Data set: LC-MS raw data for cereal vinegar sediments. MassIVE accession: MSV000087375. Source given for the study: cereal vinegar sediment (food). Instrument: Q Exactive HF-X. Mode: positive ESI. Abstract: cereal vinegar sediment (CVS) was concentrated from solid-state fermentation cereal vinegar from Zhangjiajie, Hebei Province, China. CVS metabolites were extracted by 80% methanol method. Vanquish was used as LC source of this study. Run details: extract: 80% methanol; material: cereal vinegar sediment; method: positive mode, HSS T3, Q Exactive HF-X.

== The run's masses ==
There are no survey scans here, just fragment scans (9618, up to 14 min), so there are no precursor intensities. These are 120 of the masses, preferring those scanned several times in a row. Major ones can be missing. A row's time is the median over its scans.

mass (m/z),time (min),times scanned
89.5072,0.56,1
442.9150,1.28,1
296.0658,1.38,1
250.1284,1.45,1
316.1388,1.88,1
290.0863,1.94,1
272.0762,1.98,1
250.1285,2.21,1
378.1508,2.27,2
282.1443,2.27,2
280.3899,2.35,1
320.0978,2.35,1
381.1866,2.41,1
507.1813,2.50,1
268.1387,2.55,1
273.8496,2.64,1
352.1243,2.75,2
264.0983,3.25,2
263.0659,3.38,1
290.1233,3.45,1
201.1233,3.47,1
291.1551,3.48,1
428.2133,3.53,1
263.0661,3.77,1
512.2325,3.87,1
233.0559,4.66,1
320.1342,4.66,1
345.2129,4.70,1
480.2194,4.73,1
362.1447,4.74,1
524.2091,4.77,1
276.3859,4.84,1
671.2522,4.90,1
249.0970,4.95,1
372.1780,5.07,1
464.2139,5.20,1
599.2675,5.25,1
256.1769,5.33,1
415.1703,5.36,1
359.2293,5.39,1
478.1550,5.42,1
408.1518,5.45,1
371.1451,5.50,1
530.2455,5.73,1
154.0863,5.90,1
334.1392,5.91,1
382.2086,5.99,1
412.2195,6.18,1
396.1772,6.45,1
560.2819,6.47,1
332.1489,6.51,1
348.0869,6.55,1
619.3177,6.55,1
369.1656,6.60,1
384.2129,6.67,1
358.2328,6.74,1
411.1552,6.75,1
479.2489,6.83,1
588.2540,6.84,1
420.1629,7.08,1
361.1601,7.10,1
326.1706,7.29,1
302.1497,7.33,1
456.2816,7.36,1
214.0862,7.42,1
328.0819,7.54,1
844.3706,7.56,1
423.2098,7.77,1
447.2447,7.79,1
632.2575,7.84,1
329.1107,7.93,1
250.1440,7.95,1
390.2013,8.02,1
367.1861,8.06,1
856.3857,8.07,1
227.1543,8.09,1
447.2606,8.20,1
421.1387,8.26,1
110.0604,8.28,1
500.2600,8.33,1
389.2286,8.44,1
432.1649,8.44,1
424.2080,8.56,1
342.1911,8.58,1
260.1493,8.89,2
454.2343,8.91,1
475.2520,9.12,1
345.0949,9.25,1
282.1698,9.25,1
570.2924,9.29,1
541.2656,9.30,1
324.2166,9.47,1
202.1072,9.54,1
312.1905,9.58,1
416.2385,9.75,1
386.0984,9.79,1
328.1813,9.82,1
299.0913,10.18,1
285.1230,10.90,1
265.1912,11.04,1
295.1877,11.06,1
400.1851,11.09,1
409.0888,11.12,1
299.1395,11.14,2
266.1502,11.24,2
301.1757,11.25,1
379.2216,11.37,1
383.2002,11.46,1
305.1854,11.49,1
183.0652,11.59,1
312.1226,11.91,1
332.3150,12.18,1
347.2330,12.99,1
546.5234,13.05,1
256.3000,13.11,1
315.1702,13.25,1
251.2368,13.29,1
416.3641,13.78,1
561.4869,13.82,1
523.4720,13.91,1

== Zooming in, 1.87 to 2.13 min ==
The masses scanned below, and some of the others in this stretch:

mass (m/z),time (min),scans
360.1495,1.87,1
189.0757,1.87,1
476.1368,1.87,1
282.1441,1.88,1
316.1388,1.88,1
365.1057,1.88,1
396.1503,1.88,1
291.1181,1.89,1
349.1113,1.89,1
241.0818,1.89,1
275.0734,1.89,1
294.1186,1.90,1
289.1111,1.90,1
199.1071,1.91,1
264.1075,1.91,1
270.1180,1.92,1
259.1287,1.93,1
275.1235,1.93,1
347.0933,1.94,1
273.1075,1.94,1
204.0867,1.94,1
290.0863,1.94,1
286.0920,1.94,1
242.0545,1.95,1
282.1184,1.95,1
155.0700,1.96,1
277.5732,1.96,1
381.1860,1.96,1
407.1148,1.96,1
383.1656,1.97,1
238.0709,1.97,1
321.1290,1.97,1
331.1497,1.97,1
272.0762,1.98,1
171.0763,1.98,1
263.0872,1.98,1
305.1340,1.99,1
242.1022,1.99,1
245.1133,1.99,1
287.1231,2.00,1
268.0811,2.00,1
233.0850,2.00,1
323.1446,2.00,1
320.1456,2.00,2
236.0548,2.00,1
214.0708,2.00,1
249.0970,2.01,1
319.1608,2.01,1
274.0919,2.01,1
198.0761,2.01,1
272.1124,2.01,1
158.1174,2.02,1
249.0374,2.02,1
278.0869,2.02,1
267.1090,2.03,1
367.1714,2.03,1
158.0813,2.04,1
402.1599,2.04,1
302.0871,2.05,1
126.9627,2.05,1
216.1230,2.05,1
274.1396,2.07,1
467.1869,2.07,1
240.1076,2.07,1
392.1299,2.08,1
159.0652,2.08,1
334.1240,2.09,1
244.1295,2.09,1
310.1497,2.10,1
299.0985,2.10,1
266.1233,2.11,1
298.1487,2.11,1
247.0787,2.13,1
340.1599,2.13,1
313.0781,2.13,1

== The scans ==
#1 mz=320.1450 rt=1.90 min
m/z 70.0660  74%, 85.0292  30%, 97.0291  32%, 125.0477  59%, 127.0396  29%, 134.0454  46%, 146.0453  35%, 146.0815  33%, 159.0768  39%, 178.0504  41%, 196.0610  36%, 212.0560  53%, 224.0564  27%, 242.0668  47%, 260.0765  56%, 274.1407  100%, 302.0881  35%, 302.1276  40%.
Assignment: Ion C12H22N3O7+, likely [M+H]+ of C12H21N3O7; structure open. Confidence 0.90. Class: Carboxylic acids and derivatives.
Fragment ions: 274.1407 C11H20N3O5+ (CH2O2 lost) | 242.0668 C10H12NO6+ | 224.0564 C10H10NO5+ | 212.0560 C9H10NO5+ | 196.0610 C9H10NO4+ | 178.0504 C9H8NO3+ | 159.0768 C6H11N2O3+ (C6H11NO4 lost) | 146.0815 C6H12NO3+ (C6H10N2O4 lost) | 146.0453 C5H8NO4+ (C7H14N2O3 lost) | 134.0454 C4H8NO4+ (C8H14N2O3 lost) | 127.0396 C6H7O3+ (C6H15N3O4 lost) | 125.0477 C6H7NO2+• | 97.0291 C5H5O2+ | 85.0292 C4H5O2+ | 70.0660 C4H8N+

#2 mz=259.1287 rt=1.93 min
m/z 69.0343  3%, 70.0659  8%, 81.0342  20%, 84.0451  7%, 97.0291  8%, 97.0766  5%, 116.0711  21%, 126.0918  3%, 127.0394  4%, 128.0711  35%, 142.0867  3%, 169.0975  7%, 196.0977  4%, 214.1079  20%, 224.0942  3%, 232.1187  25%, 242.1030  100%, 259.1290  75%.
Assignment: Composition C11H19N2O5+; not identified further. Confidence 1.00.
Fragment ions: 259.1290 C11H19N2O5+ precursor | 242.1030 C11H16NO5+ (NH3 lost) | 232.1187 C10H18NO5+ (HCN lost) | 214.1079 C10H16NO4+ (CH3NO lost) | 196.0977 C10H14NO3+ (CH5NO2 lost) | 169.0975 C8H13N2O2+ (C3H6O3 lost) | 128.0711 C6H10NO2+ (C5H9NO3 lost) | 127.0394 C6H7O3+ (C5H12N2O2 lost) | 116.0711 C5H10NO2+ (C6H9NO3 lost) | 97.0766 C5H9N2+ (C6H10O5 lost) | 97.0291 C5H5O2+ (C6H14N2O3 lost) | 84.0451 C4H6NO+ (C7H13NO4 lost) | 81.0342 C5H5O+ (C6H14N2O4 lost) | 70.0659 C4H8N+ (C7H11NO5 lost)

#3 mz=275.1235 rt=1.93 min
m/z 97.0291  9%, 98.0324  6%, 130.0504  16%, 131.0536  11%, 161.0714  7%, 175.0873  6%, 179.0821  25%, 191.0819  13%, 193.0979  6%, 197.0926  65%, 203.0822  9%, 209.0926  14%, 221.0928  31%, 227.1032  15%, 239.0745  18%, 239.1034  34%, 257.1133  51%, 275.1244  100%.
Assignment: Composition C11H19N2O6+; not identified further. Confidence 0.98.
Fragment ions: 275.1244 C11H19N2O6+ precursor | 239.1034 C11H15N2O4+ (2 H2O lost) | 227.1032 C10H15N2O4+ (CH4O2 lost) | 221.0928 C11H13N2O3+ (3 H2O lost) | 209.0926 C10H13N2O3+ | 203.0822 C11H11N2O2+ | 197.0926 C9H13N2O3+ (C2H6O3 lost) | 193.0979 C10H13N2O2+ | 191.0819 C10H11N2O2+ | 179.0821 C9H11N2O2+ | 175.0873 C10H11N2O+ | 161.0714 C9H9N2O+ | 130.0504 C5H8NO3+ (C6H11NO3 lost) | 97.0291 C5H5O2+ (C6H14N2O4 lost)

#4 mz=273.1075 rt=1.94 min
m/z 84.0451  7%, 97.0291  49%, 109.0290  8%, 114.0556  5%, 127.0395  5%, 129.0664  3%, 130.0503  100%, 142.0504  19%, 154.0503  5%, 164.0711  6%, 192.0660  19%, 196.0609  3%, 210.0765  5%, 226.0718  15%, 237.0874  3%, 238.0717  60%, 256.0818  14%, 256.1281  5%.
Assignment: Composition C11H17N2O6+; not identified further. Confidence 1.00. Class: Carboxylic acids and derivatives.
Fragment ions: 256.0818 C11H14NO6+ (NH3 lost) | 238.0717 C11H12NO5+ (H2O + NH3 lost) | 226.0718 C10H12NO5+ (CH5NO lost) | 210.0765 C10H12NO4+ (CH5NO2 lost) | 192.0660 C10H10NO3+ | 164.0711 C9H10NO2+ (C2H7NO4 lost) | 154.0503 C7H8NO3+ (C4H9NO3 lost) | 142.0504 C6H8NO3+ (C5H9NO3 lost) | 130.0503 C5H8NO3+ (C6H9NO3 lost) | 127.0395 C6H7O3+ (C5H10N2O3 lost) | 114.0556 C5H8NO2+ (C6H9NO4 lost) | 109.0290 C6H5O2+ (C5H12N2O4 lost) | 97.0291 C5H5O2+ (C6H12N2O4 lost) | 84.0451 C4H6NO+ (C7H11NO5 lost)

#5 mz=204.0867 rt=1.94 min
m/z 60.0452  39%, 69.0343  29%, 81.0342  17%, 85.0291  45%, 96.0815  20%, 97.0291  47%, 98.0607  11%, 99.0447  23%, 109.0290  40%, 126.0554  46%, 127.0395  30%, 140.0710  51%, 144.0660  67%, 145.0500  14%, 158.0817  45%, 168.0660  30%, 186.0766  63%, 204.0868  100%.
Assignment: Composition C8H14NO5+; not identified further. Confidence 1.00.
Fragment ions: 204.0868 C8H14NO5+ precursor | 186.0766 C8H12NO4+ (H2O lost) | 168.0660 C8H10NO3+ (2 H2O lost) | 158.0817 C7H12NO3+ (CH2O2 lost) | 145.0500 C6H9O4+ (C2H5NO lost) | 144.0660 C6H10NO3+ (C2H4O2 lost) | 140.0710 C7H10NO2+ (CH2O2 + H2O lost) | 127.0395 C6H7O3+ (C2H7NO2 lost) | 126.0554 C6H8NO2+ (C2H6O3 lost) | 109.0290 C6H5O2+ | 99.0447 C5H7O2+ (C3H7NO3 lost) | 98.0607 C5H8NO+ (C3H6O4 lost) | 97.0291 C5H5O2+ (C3H9NO3 lost) | 96.0815 C6H10N+ (C2H4O5 lost) | 85.0291 C4H5O2+ (C4H9NO3 lost) | 81.0342 C5H5O+ (C3H9NO4 lost) | 69.0343 C4H5O+ (C4H9NO4 lost) | 60.0452 C2H6NO+ (C6H8O4 lost)

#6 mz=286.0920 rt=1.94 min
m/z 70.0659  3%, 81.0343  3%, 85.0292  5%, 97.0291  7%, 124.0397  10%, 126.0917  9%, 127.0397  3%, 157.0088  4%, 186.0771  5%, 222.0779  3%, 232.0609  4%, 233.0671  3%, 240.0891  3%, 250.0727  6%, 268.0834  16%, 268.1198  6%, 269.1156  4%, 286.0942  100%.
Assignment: Composition C12H16NO7+; not identified further. Confidence 0.99.
Fragment ions: 286.0942 C12H16NO7+ precursor | 268.0834 C12H14NO6+ (H2O lost) | 250.0727 C12H12NO5+ (2 H2O lost) | 233.0671 C9H13O7+ (C3H3N lost) | 232.0609 C12H10NO4+ (3 H2O lost) | 222.0779 C11H12NO4+ (CH2O2 + H2O lost) | 186.0771 C8H12NO4+ (C4H4O3 lost) | 127.0397 C6H7O3+ (C6H9NO4 lost) | 126.0917 C7H12NO+ (C5H4O6 lost) | 124.0397 C6H6NO2+ (C6H10O5 lost) | 97.0291 C5H5O2+ (C7H11NO5 lost) | 85.0292 C4H5O2+ | 81.0343 C5H5O+ | 70.0659 C4H8N+

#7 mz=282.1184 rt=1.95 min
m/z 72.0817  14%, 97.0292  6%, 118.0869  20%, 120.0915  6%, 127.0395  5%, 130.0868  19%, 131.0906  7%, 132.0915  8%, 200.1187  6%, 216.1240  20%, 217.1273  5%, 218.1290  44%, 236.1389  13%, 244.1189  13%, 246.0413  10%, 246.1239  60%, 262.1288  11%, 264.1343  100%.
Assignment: Low-mass fragments fit 130.0868 C6H12NO2+, 118.0869 C5H12NO2+, 97.0292 C5H5O2+, 72.0817 C4H10N+.

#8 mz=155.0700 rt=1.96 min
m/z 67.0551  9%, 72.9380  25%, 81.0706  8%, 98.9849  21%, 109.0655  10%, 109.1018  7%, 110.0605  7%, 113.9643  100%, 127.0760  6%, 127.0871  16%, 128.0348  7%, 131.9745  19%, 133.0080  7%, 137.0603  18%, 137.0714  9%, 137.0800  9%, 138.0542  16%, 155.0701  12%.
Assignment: Ion C8H11O3+, likely [M+H]+ of C8H10O3; structure open. Much of the strong signal is not assigned to this ion.

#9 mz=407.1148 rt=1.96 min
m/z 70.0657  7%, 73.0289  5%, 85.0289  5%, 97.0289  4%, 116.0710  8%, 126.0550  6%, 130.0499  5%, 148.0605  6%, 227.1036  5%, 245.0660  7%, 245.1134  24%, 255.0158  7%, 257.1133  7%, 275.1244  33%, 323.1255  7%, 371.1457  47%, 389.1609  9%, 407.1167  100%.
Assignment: Low-mass fragments fit 130.0499 C5H8NO3+, 116.0710 C5H10NO2+, 97.0289 C5H5O2+, 85.0289 C4H5O2+, 73.0289 C3H5O2+, 70.0657 C4H8N+. Possible markers: 70.0657 (proline immonium).

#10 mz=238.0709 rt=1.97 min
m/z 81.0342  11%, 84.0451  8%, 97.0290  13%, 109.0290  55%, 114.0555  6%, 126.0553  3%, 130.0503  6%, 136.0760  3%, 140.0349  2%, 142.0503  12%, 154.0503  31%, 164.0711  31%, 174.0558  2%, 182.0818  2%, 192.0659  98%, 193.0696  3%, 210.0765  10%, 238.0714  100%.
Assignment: Composition C11H12NO5+; not identified further. Confidence 1.00.
Fragment ions: 238.0714 C11H12NO5+ precursor | 210.0765 C10H12NO4+ (CO lost) | 192.0659 C10H10NO3+ (CH2O2 lost) | 164.0711 C9H10NO2+ (C2H2O3 lost) | 154.0503 C7H8NO3+ (C4H4O2 lost) | 142.0503 C6H8NO3+ (C5H4O2 lost) | 130.0503 C5H8NO3+ (C6H4O2 lost) | 114.0555 C5H8NO2+ (C6H4O3 lost) | 109.0290 C6H5O2+ (C5H7NO3 lost) | 97.0290 C5H5O2+ (C6H7NO3 lost) | 84.0451 C4H6NO+ (C7H6O4 lost) | 81.0342 C5H5O+ (C6H7NO4 lost)

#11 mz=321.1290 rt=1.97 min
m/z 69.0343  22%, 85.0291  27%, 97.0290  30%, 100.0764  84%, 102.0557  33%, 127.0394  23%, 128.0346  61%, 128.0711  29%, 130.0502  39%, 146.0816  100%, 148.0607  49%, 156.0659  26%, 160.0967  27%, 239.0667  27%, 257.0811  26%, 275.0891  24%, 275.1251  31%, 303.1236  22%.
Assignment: Ion C12H21N2O8+, likely [M+H]+ of C12H20N2O8; structure open. Confidence 0.92.
Fragment ions: 275.1251 C11H19N2O6+ (CH2O2 lost) | 275.0891 C10H15N2O7+ (C2H6O lost) | 239.0667 C10H11N2O5+ | 160.0967 C7H14NO3+ (C5H7NO5 lost) | 156.0659 C7H10NO3+ (C5H11NO5 lost) | 148.0607 C5H10NO4+ (C7H11NO4 lost) | 146.0816 C6H12NO3+ (C6H9NO5 lost) | 130.0502 C5H8NO3+ (C7H13NO5 lost) | 128.0711 C6H10NO2+ (C6H11NO6 lost) | 128.0346 C5H6NO3+ (C7H15NO5 lost) | 127.0394 C6H7O3+ (C6H14N2O5 lost) | 102.0557 C4H8NO2+ | 100.0764 C5H10NO+ | 97.0290 C5H5O2+ | 85.0291 C4H5O2+ | 69.0343 C4H5O+

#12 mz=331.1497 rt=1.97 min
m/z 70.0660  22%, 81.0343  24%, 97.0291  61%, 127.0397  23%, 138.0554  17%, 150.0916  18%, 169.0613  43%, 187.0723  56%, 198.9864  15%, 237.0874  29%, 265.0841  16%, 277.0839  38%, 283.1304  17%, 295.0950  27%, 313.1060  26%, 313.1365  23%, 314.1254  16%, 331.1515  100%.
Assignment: Ion formula probably C14H23N2O7+. Confidence 0.52.
Fragment ions: 331.1515 C14H23N2O7+ precursor | 314.1254 C14H20NO7+ (NH3 lost) | 283.1304 C13H19N2O5+ (CH4O2 lost) | 265.0841 C12H13N2O5+ | 237.0874 C11H13N2O4+ | 187.0723 C7H11N2O4+ (C7H12O3 lost) | 169.0613 C7H9N2O3+ (C7H14O4 lost) | 150.0916 C9H12NO+ (C5H11NO6 lost) | 138.0554 C7H8NO2+ (C7H15NO5 lost) | 127.0397 C6H7O3+ | 97.0291 C5H5O2+ | 81.0343 C5H5O+ | 70.0660 C4H8N+

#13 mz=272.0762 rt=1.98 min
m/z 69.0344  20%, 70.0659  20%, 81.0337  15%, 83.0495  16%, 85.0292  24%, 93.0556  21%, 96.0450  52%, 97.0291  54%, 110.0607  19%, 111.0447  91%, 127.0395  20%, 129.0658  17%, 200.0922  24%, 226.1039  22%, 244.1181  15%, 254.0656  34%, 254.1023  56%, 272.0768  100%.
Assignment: Ion formula probably C11H14NO7+. Confidence 0.88.
Fragment ions: 272.0768 C11H14NO7+ precursor | 200.0922 C9H14NO4+ (C2O3 lost) | 127.0395 C6H7O3+ (C5H7NO4 lost) | 111.0447 C6H7O2+ (C5H7NO5 lost) | 110.0607 C6H8NO+ (C5H6O6 lost) | 97.0291 C5H5O2+ (C6H9NO5 lost) | 96.0450 C5H6NO+ (C6H8O6 lost) | 93.0556 C3H9O3+ (C8H5NO4 lost) | 85.0292 C4H5O2+ (C7H9NO5 lost) | 83.0495 C5H7O+ (C6H7NO6 lost) | 81.0337 C5H5O+ (C6H9NO6 lost) | 70.0659 C4H8N+ | 69.0344 C4H5O+

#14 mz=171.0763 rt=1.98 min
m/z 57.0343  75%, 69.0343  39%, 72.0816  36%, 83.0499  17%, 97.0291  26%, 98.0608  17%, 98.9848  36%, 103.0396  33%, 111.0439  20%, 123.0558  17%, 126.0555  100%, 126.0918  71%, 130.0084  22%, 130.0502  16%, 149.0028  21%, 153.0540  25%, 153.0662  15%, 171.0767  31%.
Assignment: Composition C7H11N2O3+; not identified further. Confidence 0.99.
Fragment ions: 171.0767 C7H11N2O3+ precursor | 153.0662 C7H9N2O2+ (H2O lost) | 130.0502 C5H8NO3+ (C2H3N lost) | 126.0555 C6H8NO2+ (CH3NO lost) | 123.0558 C6H7N2O+ (CH4O2 lost) | 111.0439 C6H7O2+ (CH4N2O lost) | 103.0396 C4H7O3+ (C3H4N2 lost) | 98.0608 C5H8NO+ (C2H3NO2 lost) | 97.0291 C5H5O2+ (C2H6N2O lost) | 83.0499 C5H7O+ (C2H4N2O2 lost) | 72.0816 C4H10N+ (C3HNO3 lost) | 69.0343 C4H5O+ (C3H6N2O2 lost) | 57.0343 C3H5O+ (C4H6N2O2 lost)

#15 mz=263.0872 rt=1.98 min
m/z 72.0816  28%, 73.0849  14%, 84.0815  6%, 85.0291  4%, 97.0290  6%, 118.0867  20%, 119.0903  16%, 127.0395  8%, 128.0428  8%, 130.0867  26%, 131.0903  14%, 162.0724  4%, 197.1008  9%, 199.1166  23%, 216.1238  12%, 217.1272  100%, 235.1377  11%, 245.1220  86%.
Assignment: Ion formula probably C9H15N2O7+. The call may need more than this one scan. Much of the strong signal is not assigned to this ion.

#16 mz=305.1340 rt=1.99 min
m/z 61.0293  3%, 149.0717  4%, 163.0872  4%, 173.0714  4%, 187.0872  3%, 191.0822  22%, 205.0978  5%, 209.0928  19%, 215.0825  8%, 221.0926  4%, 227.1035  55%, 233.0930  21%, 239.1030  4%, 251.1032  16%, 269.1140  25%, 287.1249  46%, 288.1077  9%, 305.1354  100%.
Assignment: Likely Deoxyfructosazine, OCC(O)C(O)Cc1cnc(C(O)C(O)C(O)CO)cn1 or a close isomer (C12H20N2O7, [M+H]+). Confidence 0.75. Class: Diazines.
Chance of each structure for C12H20N2O7 [M+H]+: 0.11 Deoxyfructosazine, OCC(O)C(O)Cc1cnc(C(O)C(O)C(O)CO)cn1 | 0.11 OCC(O)C(O)Cc1cncc(C(O)C(O)C(O)CO)n1 | 0.78 none of these
Fragment ions: 305.1354 C12H21N2O7+ precursor | 287.1249 C12H19N2O6+ (H2O lost) | 269.1140 C12H17N2O5+ (2 H2O lost) | 251.1032 C12H15N2O4+ (3 H2O lost) | 239.1030 C11H15N2O4+ | 233.0930 C12H13N2O3+ | 227.1035 C10H15N2O4+ (C2H6O3 lost) | 221.0926 C11H13N2O3+ | 215.0825 C12H11N2O2+ | 209.0928 C10H13N2O3+ | 205.0978 C11H13N2O2+ | 191.0822 C10H11N2O2+ | 187.0872 C11H11N2O+ | 173.0714 C10H9N2O+ | 163.0872 C9H11N2O+ | 149.0717 C8H9N2O+ | 61.0293 C2H5O2+

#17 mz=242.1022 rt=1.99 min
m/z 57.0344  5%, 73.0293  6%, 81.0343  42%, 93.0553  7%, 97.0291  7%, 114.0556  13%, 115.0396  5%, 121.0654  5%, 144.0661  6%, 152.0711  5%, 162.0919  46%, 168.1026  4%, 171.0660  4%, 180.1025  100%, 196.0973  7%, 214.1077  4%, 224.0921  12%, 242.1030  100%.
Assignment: Composition C11H16NO5+; not identified further. Confidence 1.00.
Fragment ions: 242.1030 C11H16NO5+ precursor | 224.0921 C11H14NO4+ (H2O lost) | 214.1077 C10H16NO4+ (CO lost) | 196.0973 C10H14NO3+ (CH2O2 lost) | 180.1025 C10H14NO2+ (CH2O3 lost) | 171.0660 C8H11O4+ (C3H5NO lost) | 168.1026 C9H14NO2+ (C2H2O3 lost) | 162.0919 C10H12NO+ (CH4O4 lost) | 152.0711 C8H10NO2+ (C3H6O3 lost) | 144.0661 C6H10NO3+ (C5H6O2 lost) | 121.0654 C8H9O+ (C3H7NO4 lost) | 115.0396 C5H7O3+ (C6H9NO2 lost) | 114.0556 C5H8NO2+ (C6H8O3 lost) | 97.0291 C5H5O2+ (C6H11NO3 lost) | 93.0553 C3H9O3+ (C8H7NO2 lost) | 81.0343 C5H5O+ (C6H11NO4 lost) | 73.0293 C3H5O2+ (C8H11NO3 lost) | 57.0344 C3H5O+ (C8H11NO4 lost)

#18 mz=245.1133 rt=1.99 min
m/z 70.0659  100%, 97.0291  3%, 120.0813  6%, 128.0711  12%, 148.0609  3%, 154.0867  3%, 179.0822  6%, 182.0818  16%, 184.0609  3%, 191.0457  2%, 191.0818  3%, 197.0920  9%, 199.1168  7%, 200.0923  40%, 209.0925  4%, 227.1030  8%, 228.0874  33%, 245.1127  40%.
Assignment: [M+H]+ of C10H16N2O5; a weak lead is Prolylglutamic acid, O=C(O)CCC(NC(=O)C1CCCN1)C(=O)O or something close to it. Confidence 0.51. Class: Carboxylic acids and derivatives.
Chance of each structure for C10H16N2O5 [M+H]+: 0.14 Prolylglutamic acid, O=C(O)CCC(NC(=O)C1CCCN1)C(=O)O | 0.86 none of these
Fragment ions: 245.1127 C10H17N2O5+ precursor | 228.0874 C10H14NO5+ (NH3 lost) | 227.1030 C10H15N2O4+ (H2O lost) | 209.0925 C10H13N2O3+ (2 H2O lost) | 200.0923 C9H14NO4+ (CH3NO lost) | 182.0818 C9H12NO3+ (CH5NO2 lost) | 179.0822 C9H11N2O2+ | 128.0711 C6H10NO2+ (C4H7NO3 lost) | 120.0813 C8H10N+ (C2H7NO5 lost) | 70.0659 C4H8N+ (C6H9NO5 lost)

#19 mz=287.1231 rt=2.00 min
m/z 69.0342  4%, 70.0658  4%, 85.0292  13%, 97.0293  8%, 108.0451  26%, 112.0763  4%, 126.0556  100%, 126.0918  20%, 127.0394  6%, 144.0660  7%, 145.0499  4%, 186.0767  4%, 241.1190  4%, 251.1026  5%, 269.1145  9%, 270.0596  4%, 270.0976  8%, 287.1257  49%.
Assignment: Composition C12H19N2O6+; not identified further. Confidence 1.00.
Fragment ions: 287.1257 C12H19N2O6+ precursor | 270.0976 C12H16NO6+ (NH3 lost) | 269.1145 C12H17N2O5+ (H2O lost) | 241.1190 C11H17N2O4+ (CH2O2 lost) | 186.0767 C8H12NO4+ (C4H7NO2 lost) | 145.0499 C6H9O4+ (C6H10N2O2 lost) | 144.0660 C6H10NO3+ (C6H9NO3 lost) | 127.0394 C6H7O3+ (C6H12N2O3 lost) | 126.0918 C7H12NO+ (C5H7NO5 lost) | 126.0556 C6H8NO2+ (C6H11NO4 lost) | 108.0451 C6H6NO+ (C6H13NO5 lost) | 97.0293 C5H5O2+ (C7H14N2O4 lost) | 85.0292 C4H5O2+ | 69.0342 C4H5O+

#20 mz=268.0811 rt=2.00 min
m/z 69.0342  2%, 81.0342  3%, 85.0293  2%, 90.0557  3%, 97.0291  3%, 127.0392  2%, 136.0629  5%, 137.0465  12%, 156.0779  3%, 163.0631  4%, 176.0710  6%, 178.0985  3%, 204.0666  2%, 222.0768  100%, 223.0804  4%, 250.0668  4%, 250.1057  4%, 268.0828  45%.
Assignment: Ion formula probably C12H14NO6+. Confidence 0.75.
Fragment ions: 268.0828 C12H14NO6+ precursor | 222.0768 C11H12NO4+ (CH2O2 lost) | 176.0710 C10H10NO2+ (C2H4O4 lost)

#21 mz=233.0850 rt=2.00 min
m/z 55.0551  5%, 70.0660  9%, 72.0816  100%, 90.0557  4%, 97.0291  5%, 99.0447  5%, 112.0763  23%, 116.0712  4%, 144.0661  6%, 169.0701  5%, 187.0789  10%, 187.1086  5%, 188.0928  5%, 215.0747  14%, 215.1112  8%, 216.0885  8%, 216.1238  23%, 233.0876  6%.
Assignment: Ion formula probably C9H14NO6+. The selected precursor is its M+1 isotope peak. Confidence 0.80.

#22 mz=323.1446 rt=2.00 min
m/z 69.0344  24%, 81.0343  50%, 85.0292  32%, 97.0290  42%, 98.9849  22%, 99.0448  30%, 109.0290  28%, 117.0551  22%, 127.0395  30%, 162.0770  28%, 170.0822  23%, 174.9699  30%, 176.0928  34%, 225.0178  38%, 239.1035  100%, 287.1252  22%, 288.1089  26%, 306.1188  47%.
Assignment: Ion formula probably C12H23N2O8+. Confidence 0.81.
Fragment ions: 306.1188 C12H20NO8+ (NH3 lost) | 288.1089 C12H18NO7+ (H2O + NH3 lost) | 287.1252 C12H19N2O6+ (2 H2O lost) | 239.1035 C11H15N2O4+ | 176.0928 C7H14NO4+ (C5H9NO4 lost) | 170.0822 C8H12NO3+ (C4H11NO5 lost) | 162.0770 C6H12NO4+ (C6H11NO4 lost) | 127.0395 C6H7O3+ (C6H16N2O5 lost) | 117.0551 C5H9O3+ | 109.0290 C6H5O2+ | 99.0448 C5H7O2+ | 97.0290 C5H5O2+ | 85.0292 C4H5O2+ | 81.0343 C5H5O+ | 69.0344 C4H5O+

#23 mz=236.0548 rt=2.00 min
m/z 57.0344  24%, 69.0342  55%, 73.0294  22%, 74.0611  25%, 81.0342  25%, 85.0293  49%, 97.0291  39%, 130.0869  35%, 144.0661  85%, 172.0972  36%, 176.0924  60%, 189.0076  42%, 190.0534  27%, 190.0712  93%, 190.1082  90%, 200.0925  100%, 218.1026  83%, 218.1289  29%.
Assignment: Low-mass fragments fit 144.0661 C6H10NO3+, 97.0291 C5H5O2+, 85.0293 C4H5O2+, 81.0342 C5H5O+, 73.0294 C3H5O2+, 69.0342 C4H5O+, 57.0344 C3H5O+.

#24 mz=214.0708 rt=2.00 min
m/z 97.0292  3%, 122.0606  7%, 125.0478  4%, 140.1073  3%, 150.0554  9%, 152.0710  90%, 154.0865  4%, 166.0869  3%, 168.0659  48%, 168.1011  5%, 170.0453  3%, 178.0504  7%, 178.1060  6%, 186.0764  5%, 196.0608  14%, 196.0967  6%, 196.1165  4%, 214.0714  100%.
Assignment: Ion C9H12NO5+, likely [M+H]+ of C9H11NO5; structure open. Confidence 0.95.
Fragment ions: 214.0714 C9H12NO5+ precursor | 196.0608 C9H10NO4+ (H2O lost) | 186.0764 C8H12NO4+ (CO lost) | 178.0504 C9H8NO3+ (2 H2O lost) | 168.0659 C8H10NO3+ (CH2O2 lost) | 152.0710 C8H10NO2+ (CH2O3 lost) | 150.0554 C8H8NO2+ (CH2O2 + H2O lost) | 122.0606 C7H8NO+ (C2H4O4 lost)

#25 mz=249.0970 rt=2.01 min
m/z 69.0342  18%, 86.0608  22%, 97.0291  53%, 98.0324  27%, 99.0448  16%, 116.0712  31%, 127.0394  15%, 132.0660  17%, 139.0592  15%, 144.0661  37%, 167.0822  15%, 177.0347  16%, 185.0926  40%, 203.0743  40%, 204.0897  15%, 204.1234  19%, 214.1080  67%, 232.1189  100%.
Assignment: Ion formula probably C10H17O7+. Possibly formed in the source. Much of the strong signal is not assigned to this ion.

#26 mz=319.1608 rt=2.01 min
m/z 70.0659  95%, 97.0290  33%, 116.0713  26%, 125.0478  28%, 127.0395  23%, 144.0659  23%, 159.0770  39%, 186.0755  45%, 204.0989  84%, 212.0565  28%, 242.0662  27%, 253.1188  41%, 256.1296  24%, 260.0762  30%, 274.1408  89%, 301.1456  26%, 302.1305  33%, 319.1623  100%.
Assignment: Ion C12H23N4O6+, likely [M+H]+ of C12H22N4O6; structure open. Confidence 0.82.
Fragment ions: 319.1623 C12H23N4O6+ precursor | 274.1408 C11H20N3O5+ (CH3NO lost) | 256.1296 C11H18N3O4+ (CH5NO2 lost) | 212.0565 C9H10NO5+ | 204.0989 C7H14N3O4+ (C5H9NO2 lost) | 186.0755 C6H10N4O3+• | 159.0770 C6H11N2O3+ (C6H12N2O3 lost) | 144.0659 C6H10NO3+ (C6H13N3O3 lost) | 127.0395 C6H7O3+ (C6H16N4O3 lost) | 125.0478 C6H7NO2+• | 116.0713 C5H10NO2+ | 97.0290 C5H5O2+ | 70.0659 C4H8N+

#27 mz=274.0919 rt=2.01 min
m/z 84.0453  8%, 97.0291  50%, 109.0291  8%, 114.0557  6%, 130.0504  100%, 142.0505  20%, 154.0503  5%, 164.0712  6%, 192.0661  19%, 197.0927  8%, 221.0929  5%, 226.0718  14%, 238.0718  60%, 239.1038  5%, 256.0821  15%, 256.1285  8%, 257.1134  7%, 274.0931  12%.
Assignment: Composition C11H16NO7+; not identified further. Confidence 0.99. Class: Carboxylic acids and derivatives.
Chance of each structure for C11H17NO8 [M+H-H2O]+: 0.12 N-Fructosyl pyroglutamate, O=C(O)C1CCC(=O)N1CC1(O)OC(CO)C(O)C1O | 0.07 O=C(O)C1CCC(=O)N1CC1(O)OCC(O)C(O)C1O | 0.04 O=C(CN1C(=O)CCC1C(=O)O)C(O)C(O)C(O)CO | 0.77 none of these
Fragment ions: 274.0931 C11H16NO7+ precursor | 256.0821 C11H14NO6+ (H2O lost) | 238.0718 C11H12NO5+ (2 H2O lost) | 226.0718 C10H12NO5+ (CH4O2 lost) | 192.0661 C10H10NO3+ | 164.0712 C9H10NO2+ (C2H6O5 lost) | 154.0503 C7H8NO3+ (C4H8O4 lost) | 142.0505 C6H8NO3+ (C5H8O4 lost) | 130.0504 C5H8NO3+ (C6H8O4 lost) | 114.0557 C5H8NO2+ (C6H8O5 lost) | 109.0291 C6H5O2+ (C5H11NO5 lost) | 97.0291 C5H5O2+ (C6H11NO5 lost) | 84.0453 C4H6NO+ (C7H10O6 lost)

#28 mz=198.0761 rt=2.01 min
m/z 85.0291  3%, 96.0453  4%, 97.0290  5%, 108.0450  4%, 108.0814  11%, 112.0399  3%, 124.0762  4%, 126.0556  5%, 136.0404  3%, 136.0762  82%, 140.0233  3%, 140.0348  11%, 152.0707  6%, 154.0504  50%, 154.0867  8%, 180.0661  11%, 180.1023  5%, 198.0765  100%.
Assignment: Composition C9H12NO4+; not identified further. Confidence 1.00.
Fragment ions: 198.0765 C9H12NO4+ precursor | 180.0661 C9H10NO3+ (H2O lost) | 154.0867 C8H12NO2+ (CO2 lost) | 154.0504 C7H8NO3+ (C2H4O lost) | 152.0707 C8H10NO2+ (CH2O2 lost) | 140.0348 C6H6NO3+ (C3H6O lost) | 136.0762 C8H10NO+ (CH2O3 lost) | 136.0404 C7H6NO2+ (C2H6O2 lost) | 126.0556 C6H8NO2+ (C3H4O2 lost) | 124.0762 C7H10NO+ (C2H2O3 lost) | 112.0399 C5H6NO2+ (C4H6O2 lost) | 108.0814 C7H10N+ (C2H2O4 lost) | 108.0450 C6H6NO+ (C3H6O3 lost) | 97.0290 C5H5O2+ (C4H7NO2 lost) | 96.0453 C5H6NO+ (C4H6O3 lost) | 85.0291 C4H5O2+ (C5H7NO2 lost)

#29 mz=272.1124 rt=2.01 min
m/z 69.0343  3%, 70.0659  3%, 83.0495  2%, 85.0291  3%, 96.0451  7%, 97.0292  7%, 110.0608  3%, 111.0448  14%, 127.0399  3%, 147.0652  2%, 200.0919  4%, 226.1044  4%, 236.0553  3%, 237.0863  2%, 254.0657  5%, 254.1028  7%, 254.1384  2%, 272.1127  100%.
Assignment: Composition C12H18NO6+; not identified further. Confidence 0.99.
Fragment ions: 272.1127 C12H18NO6+ precursor | 254.1028 C12H16NO5+ (H2O lost) | 200.0919 C9H14NO4+ (C3H4O2 lost) | 147.0652 C6H11O4+ (C6H7NO2 lost) | 127.0399 C6H7O3+ (C6H11NO3 lost) | 111.0448 C6H7O2+ (C6H11NO4 lost) | 110.0608 C6H8NO+ (C6H10O5 lost) | 97.0292 C5H5O2+ (C7H13NO4 lost) | 96.0451 C5H6NO+ (C7H12O5 lost) | 85.0291 C4H5O2+ (C8H13NO4 lost) | 83.0495 C5H7O+ (C7H11NO5 lost) | 70.0659 C4H8N+ | 69.0343 C4H5O+

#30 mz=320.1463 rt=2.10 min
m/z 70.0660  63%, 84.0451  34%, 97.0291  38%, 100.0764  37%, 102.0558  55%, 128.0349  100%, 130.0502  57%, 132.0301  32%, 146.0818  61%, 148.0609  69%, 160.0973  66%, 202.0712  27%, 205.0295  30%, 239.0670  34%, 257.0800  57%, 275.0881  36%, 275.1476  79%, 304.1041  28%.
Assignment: Low-mass fragments fit 160.0973 C7H14NO3+, 146.0818 C6H12NO3+, 130.0502 C5H8NO3+, 128.0349 C5H6NO3+, 102.0558 C4H8NO2+, 100.0764 C5H10NO+, 97.0291 C5H5O2+, 84.0451 C4H6NO+, 70.0660 C4H8N+. Possible markers: 84.0451 (glutamate or glutamine fragment), 70.0660 (proline immonium).

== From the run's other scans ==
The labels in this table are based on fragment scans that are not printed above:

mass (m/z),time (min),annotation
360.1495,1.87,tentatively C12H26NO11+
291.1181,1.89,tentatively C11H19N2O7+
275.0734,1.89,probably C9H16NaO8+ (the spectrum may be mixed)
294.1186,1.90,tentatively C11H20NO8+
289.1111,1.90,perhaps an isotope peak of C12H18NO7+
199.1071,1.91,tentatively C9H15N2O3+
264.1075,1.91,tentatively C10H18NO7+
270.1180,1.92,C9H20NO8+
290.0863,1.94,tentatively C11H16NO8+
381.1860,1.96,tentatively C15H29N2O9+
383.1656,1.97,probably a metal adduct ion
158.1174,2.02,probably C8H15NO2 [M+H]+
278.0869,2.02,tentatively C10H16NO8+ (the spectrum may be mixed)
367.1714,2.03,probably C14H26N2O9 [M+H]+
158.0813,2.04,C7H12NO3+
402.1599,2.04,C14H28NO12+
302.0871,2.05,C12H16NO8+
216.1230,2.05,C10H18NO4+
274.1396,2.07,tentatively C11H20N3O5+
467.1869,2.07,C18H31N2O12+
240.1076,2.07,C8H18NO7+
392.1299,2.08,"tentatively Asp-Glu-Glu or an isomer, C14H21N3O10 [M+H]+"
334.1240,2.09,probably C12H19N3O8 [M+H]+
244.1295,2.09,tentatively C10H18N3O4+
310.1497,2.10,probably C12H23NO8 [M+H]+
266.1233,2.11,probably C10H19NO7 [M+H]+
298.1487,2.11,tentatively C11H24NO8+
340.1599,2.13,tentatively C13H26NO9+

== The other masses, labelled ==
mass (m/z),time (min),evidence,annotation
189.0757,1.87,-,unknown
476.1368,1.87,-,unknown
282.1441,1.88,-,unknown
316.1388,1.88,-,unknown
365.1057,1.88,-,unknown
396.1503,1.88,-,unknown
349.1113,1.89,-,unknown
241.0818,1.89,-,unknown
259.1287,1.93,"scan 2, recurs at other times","C11H19N2O5+ (perhaps background, or a peak's tail)"
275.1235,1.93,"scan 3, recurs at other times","C11H19N2O6+ (perhaps background, or a peak's tail)"
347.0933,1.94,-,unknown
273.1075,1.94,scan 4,C11H17N2O6+
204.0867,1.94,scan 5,C8H14NO5+
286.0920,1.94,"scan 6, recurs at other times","C12H16NO7+ (perhaps background, or a peak's tail)"
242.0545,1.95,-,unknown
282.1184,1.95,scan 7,unknown
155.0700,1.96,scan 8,probably C8H10O3 [M+H]+ (the spectrum may be mixed)
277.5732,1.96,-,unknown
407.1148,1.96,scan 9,unknown
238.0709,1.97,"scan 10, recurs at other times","C11H12NO5+ (perhaps background, or a peak's tail)"
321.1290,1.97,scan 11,probably C12H20N2O8 [M+H]+
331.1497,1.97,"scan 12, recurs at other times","tentatively C14H23N2O7+ (perhaps background, or a peak's tail)"
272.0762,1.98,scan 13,tentatively C11H14NO7+
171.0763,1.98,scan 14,C7H11N2O3+
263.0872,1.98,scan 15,tentatively C9H15N2O7+ (the spectrum may be mixed)
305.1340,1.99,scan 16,"likely Deoxyfructosazine or an isomer, C12H20N2O7 [M+H]+"
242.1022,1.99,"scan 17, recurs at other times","C11H16NO5+ (perhaps background, or a peak's tail)"
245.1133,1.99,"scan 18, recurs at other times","tentatively Prolylglutamic acid or an isomer, C10H16N2O5 [M+H]+ (perhaps background, or a peak's tail)"
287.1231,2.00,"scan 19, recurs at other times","C12H19N2O6+ (perhaps background, or a peak's tail)"
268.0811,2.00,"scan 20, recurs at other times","tentatively C12H14NO6+ (perhaps background, or a peak's tail)"
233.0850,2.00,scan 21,perhaps an isotope peak of C9H14NO6+
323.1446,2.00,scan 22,tentatively C12H23N2O8+
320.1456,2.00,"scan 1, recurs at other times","probably C12H21N3O7 [M+H]+ (perhaps background, or a peak's tail)"
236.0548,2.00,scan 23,unknown
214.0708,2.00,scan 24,probably C9H11NO5 [M+H]+
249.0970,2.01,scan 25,tentatively C10H17O7+ (the spectrum may be mixed)
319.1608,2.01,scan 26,probably C12H22N4O6 [M+H]+
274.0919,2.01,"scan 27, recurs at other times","C11H16NO7+ (perhaps background, or a peak's tail)"
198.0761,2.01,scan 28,C9H12NO4+
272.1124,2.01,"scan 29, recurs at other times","C12H18NO6+ (perhaps background, or a peak's tail)"
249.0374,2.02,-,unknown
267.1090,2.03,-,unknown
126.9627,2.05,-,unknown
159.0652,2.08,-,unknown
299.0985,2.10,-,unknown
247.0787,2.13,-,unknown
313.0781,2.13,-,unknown